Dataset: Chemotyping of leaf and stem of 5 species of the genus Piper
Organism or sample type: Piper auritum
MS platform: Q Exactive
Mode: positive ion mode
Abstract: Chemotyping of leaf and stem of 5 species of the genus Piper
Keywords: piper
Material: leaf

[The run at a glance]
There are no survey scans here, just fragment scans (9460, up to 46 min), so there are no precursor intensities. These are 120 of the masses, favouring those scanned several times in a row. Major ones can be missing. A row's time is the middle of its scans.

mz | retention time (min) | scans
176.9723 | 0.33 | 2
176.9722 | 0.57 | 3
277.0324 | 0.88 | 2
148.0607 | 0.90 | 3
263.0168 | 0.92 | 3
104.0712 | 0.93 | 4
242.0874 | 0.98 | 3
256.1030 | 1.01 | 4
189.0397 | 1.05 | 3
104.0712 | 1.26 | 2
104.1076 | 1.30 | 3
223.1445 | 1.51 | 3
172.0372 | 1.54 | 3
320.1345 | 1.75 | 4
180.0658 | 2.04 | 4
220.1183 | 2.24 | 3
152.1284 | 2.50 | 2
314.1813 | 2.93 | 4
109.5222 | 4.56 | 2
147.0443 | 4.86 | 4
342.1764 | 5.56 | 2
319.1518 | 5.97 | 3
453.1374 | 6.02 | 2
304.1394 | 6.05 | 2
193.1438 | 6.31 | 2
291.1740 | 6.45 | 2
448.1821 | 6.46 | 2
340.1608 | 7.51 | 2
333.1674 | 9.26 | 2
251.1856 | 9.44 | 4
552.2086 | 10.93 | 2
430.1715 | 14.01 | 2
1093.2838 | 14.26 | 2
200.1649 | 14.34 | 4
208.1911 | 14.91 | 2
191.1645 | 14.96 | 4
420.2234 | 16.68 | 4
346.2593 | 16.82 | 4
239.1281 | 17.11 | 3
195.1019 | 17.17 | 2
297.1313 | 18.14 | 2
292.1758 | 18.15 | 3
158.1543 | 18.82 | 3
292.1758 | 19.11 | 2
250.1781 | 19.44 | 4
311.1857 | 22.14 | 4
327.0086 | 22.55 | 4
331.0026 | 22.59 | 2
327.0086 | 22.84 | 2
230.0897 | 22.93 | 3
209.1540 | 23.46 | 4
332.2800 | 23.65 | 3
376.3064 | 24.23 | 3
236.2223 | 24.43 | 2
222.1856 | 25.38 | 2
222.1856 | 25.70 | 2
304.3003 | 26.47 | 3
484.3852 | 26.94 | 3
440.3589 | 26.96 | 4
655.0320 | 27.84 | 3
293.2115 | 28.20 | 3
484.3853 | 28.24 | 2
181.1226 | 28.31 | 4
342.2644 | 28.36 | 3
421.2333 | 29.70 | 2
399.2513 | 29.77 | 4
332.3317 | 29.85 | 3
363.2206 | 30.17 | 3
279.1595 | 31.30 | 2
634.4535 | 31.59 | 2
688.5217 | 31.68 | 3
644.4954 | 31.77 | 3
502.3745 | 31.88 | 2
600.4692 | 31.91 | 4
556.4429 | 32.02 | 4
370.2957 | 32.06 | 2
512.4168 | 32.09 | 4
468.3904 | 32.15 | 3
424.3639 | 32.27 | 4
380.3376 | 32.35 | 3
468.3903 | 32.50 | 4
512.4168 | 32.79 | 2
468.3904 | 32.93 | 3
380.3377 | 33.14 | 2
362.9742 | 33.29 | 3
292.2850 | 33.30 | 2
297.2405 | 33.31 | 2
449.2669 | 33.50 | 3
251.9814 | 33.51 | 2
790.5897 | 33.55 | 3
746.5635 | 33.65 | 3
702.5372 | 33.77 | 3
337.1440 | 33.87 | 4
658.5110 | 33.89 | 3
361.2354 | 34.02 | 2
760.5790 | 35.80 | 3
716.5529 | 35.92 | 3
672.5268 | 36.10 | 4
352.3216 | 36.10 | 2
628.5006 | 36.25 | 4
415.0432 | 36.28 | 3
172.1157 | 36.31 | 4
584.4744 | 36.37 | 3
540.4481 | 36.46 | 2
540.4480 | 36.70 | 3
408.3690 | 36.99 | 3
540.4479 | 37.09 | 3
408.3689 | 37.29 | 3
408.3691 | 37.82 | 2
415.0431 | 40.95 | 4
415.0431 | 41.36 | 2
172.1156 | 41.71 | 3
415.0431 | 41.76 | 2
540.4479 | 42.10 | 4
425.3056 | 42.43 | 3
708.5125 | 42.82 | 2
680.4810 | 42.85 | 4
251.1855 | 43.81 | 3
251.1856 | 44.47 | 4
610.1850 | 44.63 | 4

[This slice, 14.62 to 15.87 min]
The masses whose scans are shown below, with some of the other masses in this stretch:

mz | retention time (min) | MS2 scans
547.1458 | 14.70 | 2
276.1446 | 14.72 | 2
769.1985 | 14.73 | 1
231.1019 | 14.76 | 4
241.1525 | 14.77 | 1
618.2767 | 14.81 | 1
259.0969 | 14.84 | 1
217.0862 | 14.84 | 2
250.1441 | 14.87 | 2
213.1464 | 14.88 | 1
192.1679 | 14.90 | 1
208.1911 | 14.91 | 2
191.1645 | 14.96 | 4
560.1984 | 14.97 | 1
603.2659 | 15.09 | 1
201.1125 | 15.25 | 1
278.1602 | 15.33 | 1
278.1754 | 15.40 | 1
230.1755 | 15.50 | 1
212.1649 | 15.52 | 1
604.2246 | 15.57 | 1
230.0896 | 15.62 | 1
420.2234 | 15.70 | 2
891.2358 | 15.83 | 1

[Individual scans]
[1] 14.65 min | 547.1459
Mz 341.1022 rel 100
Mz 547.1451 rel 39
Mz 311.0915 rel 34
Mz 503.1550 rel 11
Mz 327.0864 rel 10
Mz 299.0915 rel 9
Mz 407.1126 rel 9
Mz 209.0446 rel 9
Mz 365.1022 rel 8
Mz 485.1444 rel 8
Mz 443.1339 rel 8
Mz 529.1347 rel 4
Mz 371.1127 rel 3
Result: Likely formula C26H26O13 ([M+H]+, ion C26H27O13+). Class: Flavonoids.
Peaks: 209.0446 = C10H9O5+ | 299.0915 = C17H15O5+ | 311.0915 = C18H15O5+ | 327.0864 = C18H15O6+ | 341.1022 = C19H17O6+ | 365.1022 = C21H17O6+ | 407.1126 = C23H19O7+ | 443.1339 = C23H23O9+ | 485.1444 = C25H25O10+ (loss of CH2O3) | 503.1550 = C25H27O11+ (loss of CO2) | 529.1347 = C26H25O12+ (loss of H2O) | 547.1451 = C26H27O13+ (precursor)

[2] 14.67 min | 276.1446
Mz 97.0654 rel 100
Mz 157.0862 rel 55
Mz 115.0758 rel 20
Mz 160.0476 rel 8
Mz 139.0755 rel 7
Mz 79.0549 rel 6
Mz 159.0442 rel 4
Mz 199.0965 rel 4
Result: Likely formula C12H18O6 ([M+NH4]+, ion C12H22NO6+). Class: Carboxylic acids and derivatives.
Peaks: 79.0549 = C6H7+ | 97.0654 = C6H9O+ | 115.0758 = C6H11O2+ | 139.0755 = C8H11O2+ | 157.0862 = C8H13O3+

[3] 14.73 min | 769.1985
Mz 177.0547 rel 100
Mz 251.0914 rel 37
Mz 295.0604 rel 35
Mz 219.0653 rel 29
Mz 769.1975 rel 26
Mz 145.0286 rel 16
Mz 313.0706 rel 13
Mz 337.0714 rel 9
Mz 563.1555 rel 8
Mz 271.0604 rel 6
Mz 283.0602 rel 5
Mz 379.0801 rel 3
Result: Ion formula probably C37H37O18+.
Peaks: 145.0286 = C9H5O2+ | 177.0547 = C10H9O3+ | 219.0653 = C12H11O4+ | 251.0914 = C13H15O5+ | 271.0604 = C15H11O5+ | 283.0602 = C16H11O5+ | 295.0604 = C17H11O5+ | 313.0706 = C17H13O6+ | 337.0714 = C19H13O6+ | 563.1555 = C30H27O11+ | 769.1975 = C37H37O18+ (precursor)

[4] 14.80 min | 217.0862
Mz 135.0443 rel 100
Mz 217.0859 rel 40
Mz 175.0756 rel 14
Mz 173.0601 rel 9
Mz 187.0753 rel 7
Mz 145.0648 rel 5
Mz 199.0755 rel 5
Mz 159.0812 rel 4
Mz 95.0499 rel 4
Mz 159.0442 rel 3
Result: Composition C13H13O3+; not identified further. Class: Benzodioxoles.
Peaks: 95.0499 = C6H7O+ | 135.0443 = C8H7O2+ (loss of C5H6O) | 145.0648 = C10H9O+ (loss of C3H4O2) | 159.0812 = C11H11O+ (loss of C2H2O2) | 173.0601 = C11H9O2+ (loss of C2H4O) | 175.0756 = C11H11O2+ (loss of C2H2O) | 187.0753 = C12H11O2+ (loss of CH2O) | 199.0755 = C13H11O2+ (loss of H2O) | 217.0859 = C13H13O3+ (precursor)

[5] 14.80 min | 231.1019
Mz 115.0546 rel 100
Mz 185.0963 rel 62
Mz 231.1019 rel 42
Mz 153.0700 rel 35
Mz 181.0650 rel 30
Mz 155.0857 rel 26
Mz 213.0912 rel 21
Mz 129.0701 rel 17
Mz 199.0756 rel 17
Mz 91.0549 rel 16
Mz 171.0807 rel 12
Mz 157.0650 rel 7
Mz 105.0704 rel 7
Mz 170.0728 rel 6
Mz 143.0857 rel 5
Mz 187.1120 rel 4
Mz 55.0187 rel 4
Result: Level 2: Kawain | C14H14O3 | [M+H]+ | COC1=CC(=O)OC(C=Cc2ccccc2)C1. Class: Phenylpropanoids and polyketides / Kavalactones.
Peaks: 55.0187 = C3H3O+ | 91.0549 = C7H7+ benzyl/tropylium | 115.0546 = C9H7+ | 129.0701 = C10H9+ | 143.0857 = C11H11+ (loss of C3H4O3) | 153.0700 = C12H9+ (loss of C2H6O3) | 155.0857 = C12H11+ (loss of C2H4O3) | 157.0650 = C11H9O+ (loss of C3H6O2) | 171.0807 = C12H11O+ (loss of C2H4O2) | 181.0650 = C13H9O+ | 185.0963 = C13H13O+ (loss of CH2O2) | 187.1120 = C13H15O+ (loss of CO2) | 199.0756 = C13H11O2+ (loss of CH4O) | 213.0912 = C14H13O2+ (loss of H2O) | 231.1019 = C14H15O3+ (precursor)

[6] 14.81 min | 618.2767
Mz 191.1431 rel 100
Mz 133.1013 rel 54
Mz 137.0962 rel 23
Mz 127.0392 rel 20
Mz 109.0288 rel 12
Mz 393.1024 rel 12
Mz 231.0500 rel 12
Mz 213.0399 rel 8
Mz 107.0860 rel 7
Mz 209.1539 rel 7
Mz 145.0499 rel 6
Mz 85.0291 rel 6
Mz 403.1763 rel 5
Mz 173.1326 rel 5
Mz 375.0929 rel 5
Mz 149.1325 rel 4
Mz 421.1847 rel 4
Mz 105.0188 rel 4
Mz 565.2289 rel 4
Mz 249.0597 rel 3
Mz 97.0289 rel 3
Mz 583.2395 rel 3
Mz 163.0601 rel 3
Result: Likely formula C28H40O14 ([M+NH4]+, ion C28H44NO14+).
Ranked candidates for C28H40O14 [M+NH4]+: CC1=CC(=O)CC(C)(C)C1C=CC(C)OC1OC(COC(=O)CC(=O)O)C(O)C(OC(=O)CC(C)(O)CC(=O)O)C1O (in silico), p=0.13 | something else, p=0.87
Peaks: 85.0291 = C4H5O2+ | 107.0860 = C8H11+ | 109.0288 = C6H5O2+ | 127.0392 = C6H7O3+ | 133.1013 = C10H13+ | 137.0962 = C9H13O+ | 145.0499 = C6H9O4+ | 149.1325 = C11H17+ | 173.1326 = C13H17+ | 191.1431 = C13H19O+ | 209.1539 = C13H21O2+ | 213.0399 = C9H9O6+ | 231.0500 = C9H11O7+ | 375.0929 = C15H19O11+ | 393.1024 = C15H21O12+

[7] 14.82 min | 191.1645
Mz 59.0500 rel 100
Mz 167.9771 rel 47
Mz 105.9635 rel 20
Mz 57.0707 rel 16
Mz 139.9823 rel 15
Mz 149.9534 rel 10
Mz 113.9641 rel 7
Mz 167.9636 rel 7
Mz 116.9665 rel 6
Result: Likely formula C10H22O3 ([M+H]+, ion C10H23O3+). Class: Organooxygen compounds.
Ranked candidates for C10H22O3 [M+H]+: 1-(1-butoxypropan-2-yloxy)propan-2-ol, CCCCOCC(C)OCC(C)O, p=0.20 | 1-(2-butoxypropoxy)propan-2-ol, CCCCOC(C)COCC(C)O, p=0.04 | 2-(2-butoxypropoxy)propan-1-ol, CCCCOC(C)COC(C)CO, p=0.03 | 3-(3-butoxypropoxy)propan-1-ol, CCCCOCCCOCCCO (in silico), p=0.03 | something else, p=0.70
Peaks: 57.0707 = C4H9+ | 59.0500 = C3H7O+

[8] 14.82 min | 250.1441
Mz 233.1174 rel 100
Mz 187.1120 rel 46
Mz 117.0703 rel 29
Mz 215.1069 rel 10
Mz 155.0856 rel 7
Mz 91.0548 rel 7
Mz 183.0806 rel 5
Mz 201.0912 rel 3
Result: Composition C14H20NO3+; not identified further. Class: Kavalactones.
Peaks: 91.0548 = C7H7+ | 117.0703 = C9H9+ | 155.0856 = C12H11+ | 183.0806 = C13H11O+ | 187.1120 = C13H15O+ (loss of CH5NO2) | 215.1069 = C14H15O2+ (loss of H2O + NH3) | 233.1174 = C14H17O3+ (loss of NH3)

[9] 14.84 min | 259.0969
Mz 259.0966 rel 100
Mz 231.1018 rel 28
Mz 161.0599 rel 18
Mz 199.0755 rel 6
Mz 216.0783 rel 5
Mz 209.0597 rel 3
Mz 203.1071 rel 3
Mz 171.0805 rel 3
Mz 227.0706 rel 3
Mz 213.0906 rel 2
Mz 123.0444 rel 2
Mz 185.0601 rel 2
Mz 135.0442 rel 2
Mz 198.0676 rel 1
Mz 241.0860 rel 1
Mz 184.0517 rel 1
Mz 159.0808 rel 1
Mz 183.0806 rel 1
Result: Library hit: Yangonin; C15H14O4; [M+H]+; COc1ccc(C=Cc2cc(OC)cc(=O)o2)cc1. Belongs to Phenylpropanoids and polyketides / Kavalactones.
Peaks: 123.0444 = C7H7O2+ | 135.0442 = C8H7O2+ | 159.0808 = C11H11O+ | 161.0599 = C10H9O2+ (loss of C5H6O2) | 171.0805 = C12H11O+ (loss of C3H4O3) | 183.0806 = C13H11O+ (loss of C2H4O3) | 185.0601 = C12H9O2+ (loss of C3H6O2) | 199.0755 = C13H11O2+ (loss of C2H4O2) | 203.1071 = C13H15O2+ (loss of C2O2) | 209.0597 = C14H9O2+ | 213.0906 = C14H13O2+ (loss of CH2O2) | 216.0783 = C13H12O3+• | 227.0706 = C14H11O3+ (loss of CH4O) | 231.1018 = C14H15O3+ (loss of CO) | 241.0860 = C15H13O3+ (loss of H2O) | 259.0966 = C15H15O4+ (precursor)

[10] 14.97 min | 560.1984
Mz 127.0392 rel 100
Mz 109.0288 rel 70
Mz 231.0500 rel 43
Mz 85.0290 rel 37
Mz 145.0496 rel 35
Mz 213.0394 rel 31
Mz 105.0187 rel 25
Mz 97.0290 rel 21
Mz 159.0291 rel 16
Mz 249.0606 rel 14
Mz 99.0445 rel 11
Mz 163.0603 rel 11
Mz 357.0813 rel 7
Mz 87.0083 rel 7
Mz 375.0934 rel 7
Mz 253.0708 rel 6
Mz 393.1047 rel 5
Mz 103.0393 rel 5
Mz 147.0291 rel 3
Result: Likely formula C24H30O14 ([M+NH4]+, ion C24H34NO14+).
Peaks: 85.0290 = C4H5O2+ | 87.0083 = C3H3O3+ | 97.0290 = C5H5O2+ | 99.0445 = C5H7O2+ | 103.0393 = C4H7O3+ | 105.0187 = C3H5O4+ | 109.0288 = C6H5O2+ | 127.0392 = C6H7O3+ | 145.0496 = C6H9O4+ | 159.0291 = C6H7O5+ | 163.0603 = C6H11O5+ | 213.0394 = C9H9O6+ | 231.0500 = C9H11O7+ | 249.0606 = C9H13O8+ | 253.0708 = C12H13O6+ | 357.0813 = C15H17O10+ | 375.0934 = C15H19O11+

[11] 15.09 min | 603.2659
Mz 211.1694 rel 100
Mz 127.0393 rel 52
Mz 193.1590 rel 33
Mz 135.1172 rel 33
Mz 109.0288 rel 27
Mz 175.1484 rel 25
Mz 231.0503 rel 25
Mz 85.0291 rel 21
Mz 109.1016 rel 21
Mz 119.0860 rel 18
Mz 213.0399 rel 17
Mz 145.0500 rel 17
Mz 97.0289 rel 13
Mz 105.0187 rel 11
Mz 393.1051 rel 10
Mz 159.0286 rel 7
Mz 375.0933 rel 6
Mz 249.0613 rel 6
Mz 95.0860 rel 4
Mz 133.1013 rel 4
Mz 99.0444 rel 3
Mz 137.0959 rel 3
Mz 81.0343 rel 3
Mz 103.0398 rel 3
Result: Composition C28H43O14+; not identified further.
Peaks: 85.0291 = C4H5O2+ | 97.0289 = C5H5O2+ | 105.0187 = C3H5O4+ | 109.0288 = C6H5O2+ | 109.1016 = C8H13+ | 119.0860 = C9H11+ | 127.0393 = C6H7O3+ | 135.1172 = C10H15+ | 145.0500 = C6H9O4+ | 159.0286 = C6H7O5+ | 175.1484 = C13H19+ | 193.1590 = C13H21O+ | 211.1694 = C13H23O2+ | 213.0399 = C9H9O6+ | 231.0503 = C9H11O7+ | 249.0613 = C9H13O8+ | 375.0933 = C15H19O11+

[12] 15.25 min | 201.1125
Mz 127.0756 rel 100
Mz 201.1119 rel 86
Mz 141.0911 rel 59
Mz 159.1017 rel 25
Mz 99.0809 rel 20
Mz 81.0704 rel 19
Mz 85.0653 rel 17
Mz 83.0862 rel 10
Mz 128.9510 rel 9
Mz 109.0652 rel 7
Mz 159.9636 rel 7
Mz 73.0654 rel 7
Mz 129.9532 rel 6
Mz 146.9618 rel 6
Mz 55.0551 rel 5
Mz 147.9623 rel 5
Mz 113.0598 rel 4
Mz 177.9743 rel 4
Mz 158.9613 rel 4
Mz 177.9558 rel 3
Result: Composition C10H17O4+; not identified further.
Peaks: 55.0551 = C4H7+ | 73.0654 = C4H9O+ | 81.0704 = C6H9+ | 83.0862 = C6H11+ | 85.0653 = C5H9O+ | 99.0809 = C6H11O+ | 109.0652 = C7H9O+ (loss of C3H8O3) | 127.0756 = C7H11O2+ (loss of C3H6O2) | 141.0911 = C8H13O2+ (loss of C2H4O2) | 159.1017 = C8H15O3+ (loss of C2H2O) | 201.1119 = C10H17O4+ (precursor)

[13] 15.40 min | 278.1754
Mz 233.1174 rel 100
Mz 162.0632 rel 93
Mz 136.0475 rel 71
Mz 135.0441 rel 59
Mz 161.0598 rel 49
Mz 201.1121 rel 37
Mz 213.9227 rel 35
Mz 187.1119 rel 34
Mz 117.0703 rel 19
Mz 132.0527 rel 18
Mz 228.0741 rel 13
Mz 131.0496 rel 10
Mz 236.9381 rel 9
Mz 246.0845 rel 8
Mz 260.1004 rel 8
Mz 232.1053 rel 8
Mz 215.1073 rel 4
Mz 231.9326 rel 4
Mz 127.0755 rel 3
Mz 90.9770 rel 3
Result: Ion formula probably C16H24NO3+.

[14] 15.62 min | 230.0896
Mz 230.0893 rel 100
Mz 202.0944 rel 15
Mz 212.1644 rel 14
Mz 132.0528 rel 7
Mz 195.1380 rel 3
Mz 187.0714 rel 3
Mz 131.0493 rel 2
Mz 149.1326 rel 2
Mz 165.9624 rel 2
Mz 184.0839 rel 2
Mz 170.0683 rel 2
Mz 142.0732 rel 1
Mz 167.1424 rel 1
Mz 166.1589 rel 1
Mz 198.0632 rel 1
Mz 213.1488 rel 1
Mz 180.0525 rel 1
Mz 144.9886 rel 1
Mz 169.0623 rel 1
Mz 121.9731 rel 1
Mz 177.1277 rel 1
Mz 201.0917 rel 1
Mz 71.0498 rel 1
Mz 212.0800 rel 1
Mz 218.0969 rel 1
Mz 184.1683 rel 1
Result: Composition C14H13O3+; not identified further. The selected precursor is its M+1 isotope peak.

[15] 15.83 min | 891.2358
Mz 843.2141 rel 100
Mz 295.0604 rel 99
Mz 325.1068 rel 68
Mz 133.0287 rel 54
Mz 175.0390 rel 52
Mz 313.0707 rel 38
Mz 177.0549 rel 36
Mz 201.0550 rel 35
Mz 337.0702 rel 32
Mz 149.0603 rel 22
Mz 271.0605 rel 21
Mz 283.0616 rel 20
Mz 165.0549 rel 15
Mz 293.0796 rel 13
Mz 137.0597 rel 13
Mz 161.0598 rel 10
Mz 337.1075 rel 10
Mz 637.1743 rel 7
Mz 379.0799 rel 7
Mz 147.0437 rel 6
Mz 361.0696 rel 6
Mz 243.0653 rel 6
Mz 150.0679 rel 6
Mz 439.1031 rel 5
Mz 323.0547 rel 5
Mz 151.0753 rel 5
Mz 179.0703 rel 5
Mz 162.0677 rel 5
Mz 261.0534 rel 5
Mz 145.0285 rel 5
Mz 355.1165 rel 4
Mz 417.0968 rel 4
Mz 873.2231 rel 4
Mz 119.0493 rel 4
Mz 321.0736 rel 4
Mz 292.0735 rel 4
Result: Ion formula probably C44H43O20+.
Peaks: 133.0287 = C8H5O2+ | 137.0597 = C8H9O2+ | 145.0285 = C9H5O2+ | 147.0437 = C9H7O2+ | 149.0603 = C9H9O2+ | 151.0753 = C9H11O2+ | 161.0598 = C10H9O2+ | 165.0549 = C9H9O3+ | 175.0390 = C10H7O3+ | 177.0549 = C10H9O3+ | 179.0703 = C10H11O3+ | 201.0550 = C12H9O3+ | 243.0653 = C14H11O4+ | 271.0605 = C15H11O5+ | 295.0604 = C17H11O5+ | 313.0707 = C17H13O6+ | 323.0547 = C18H11O6+ | 325.1068 = C19H17O5+ | 337.0702 = C19H13O6+ | 337.1075 = C20H17O5+ | 417.0968 = C24H17O7+ | 439.1031 = C23H19O9+ | 843.2141 = C43H39O18+ (loss of CH4O2) | 873.2231 = C44H41O19+ (loss of H2O)

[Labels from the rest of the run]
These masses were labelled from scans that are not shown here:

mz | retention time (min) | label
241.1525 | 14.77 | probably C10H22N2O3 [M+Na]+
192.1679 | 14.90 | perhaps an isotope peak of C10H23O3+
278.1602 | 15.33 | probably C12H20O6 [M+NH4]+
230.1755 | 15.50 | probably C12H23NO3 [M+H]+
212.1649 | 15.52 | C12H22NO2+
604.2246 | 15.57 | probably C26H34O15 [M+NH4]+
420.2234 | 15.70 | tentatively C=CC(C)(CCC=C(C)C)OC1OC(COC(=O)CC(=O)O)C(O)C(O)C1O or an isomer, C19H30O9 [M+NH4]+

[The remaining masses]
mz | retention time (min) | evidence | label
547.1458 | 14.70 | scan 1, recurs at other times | probably C26H26O13 [M+H]+ (perhaps background, or a peak's tail)
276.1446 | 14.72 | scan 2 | probably C12H18O6 [M+NH4]+
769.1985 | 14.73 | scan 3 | tentatively C37H37O18+
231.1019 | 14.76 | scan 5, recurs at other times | putatively Kawain, C14H14O3 [M+H]+ (perhaps background, or a peak's tail)
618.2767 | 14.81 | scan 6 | probably C28H40O14 [M+NH4]+
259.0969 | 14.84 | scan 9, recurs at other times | putatively Yangonin, C15H14O4 [M+H]+ (perhaps background, or a peak's tail)
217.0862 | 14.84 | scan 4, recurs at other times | C13H13O3+ (perhaps background, or a peak's tail)
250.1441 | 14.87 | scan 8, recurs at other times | C14H20NO3+ (perhaps background, or a peak's tail)
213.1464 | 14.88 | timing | probably [M+Na]+ of the molecule that gives 191.1645 (C10H22O3)
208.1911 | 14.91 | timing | probably [M+NH4]+ of the molecule that gives 191.1645 (C10H22O3)
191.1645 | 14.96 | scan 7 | probably C10H22O3 [M+H]+
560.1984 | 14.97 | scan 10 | probably C24H30O14 [M+NH4]+
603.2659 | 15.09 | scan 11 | C28H43O14+
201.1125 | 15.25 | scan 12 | C10H17O4+
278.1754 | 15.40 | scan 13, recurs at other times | tentatively C16H24NO3+ (perhaps background, or a peak's tail)
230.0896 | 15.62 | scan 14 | perhaps an isotope peak of C14H13O3+
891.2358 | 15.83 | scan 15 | tentatively C44H43O20+

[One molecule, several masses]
- At 14.96 min, 3 masses probably come from one molecule, C10H22O3: 191.1645 [M+H]+, 213.1464 [M+Na]+ and 208.1911 [M+NH4]+.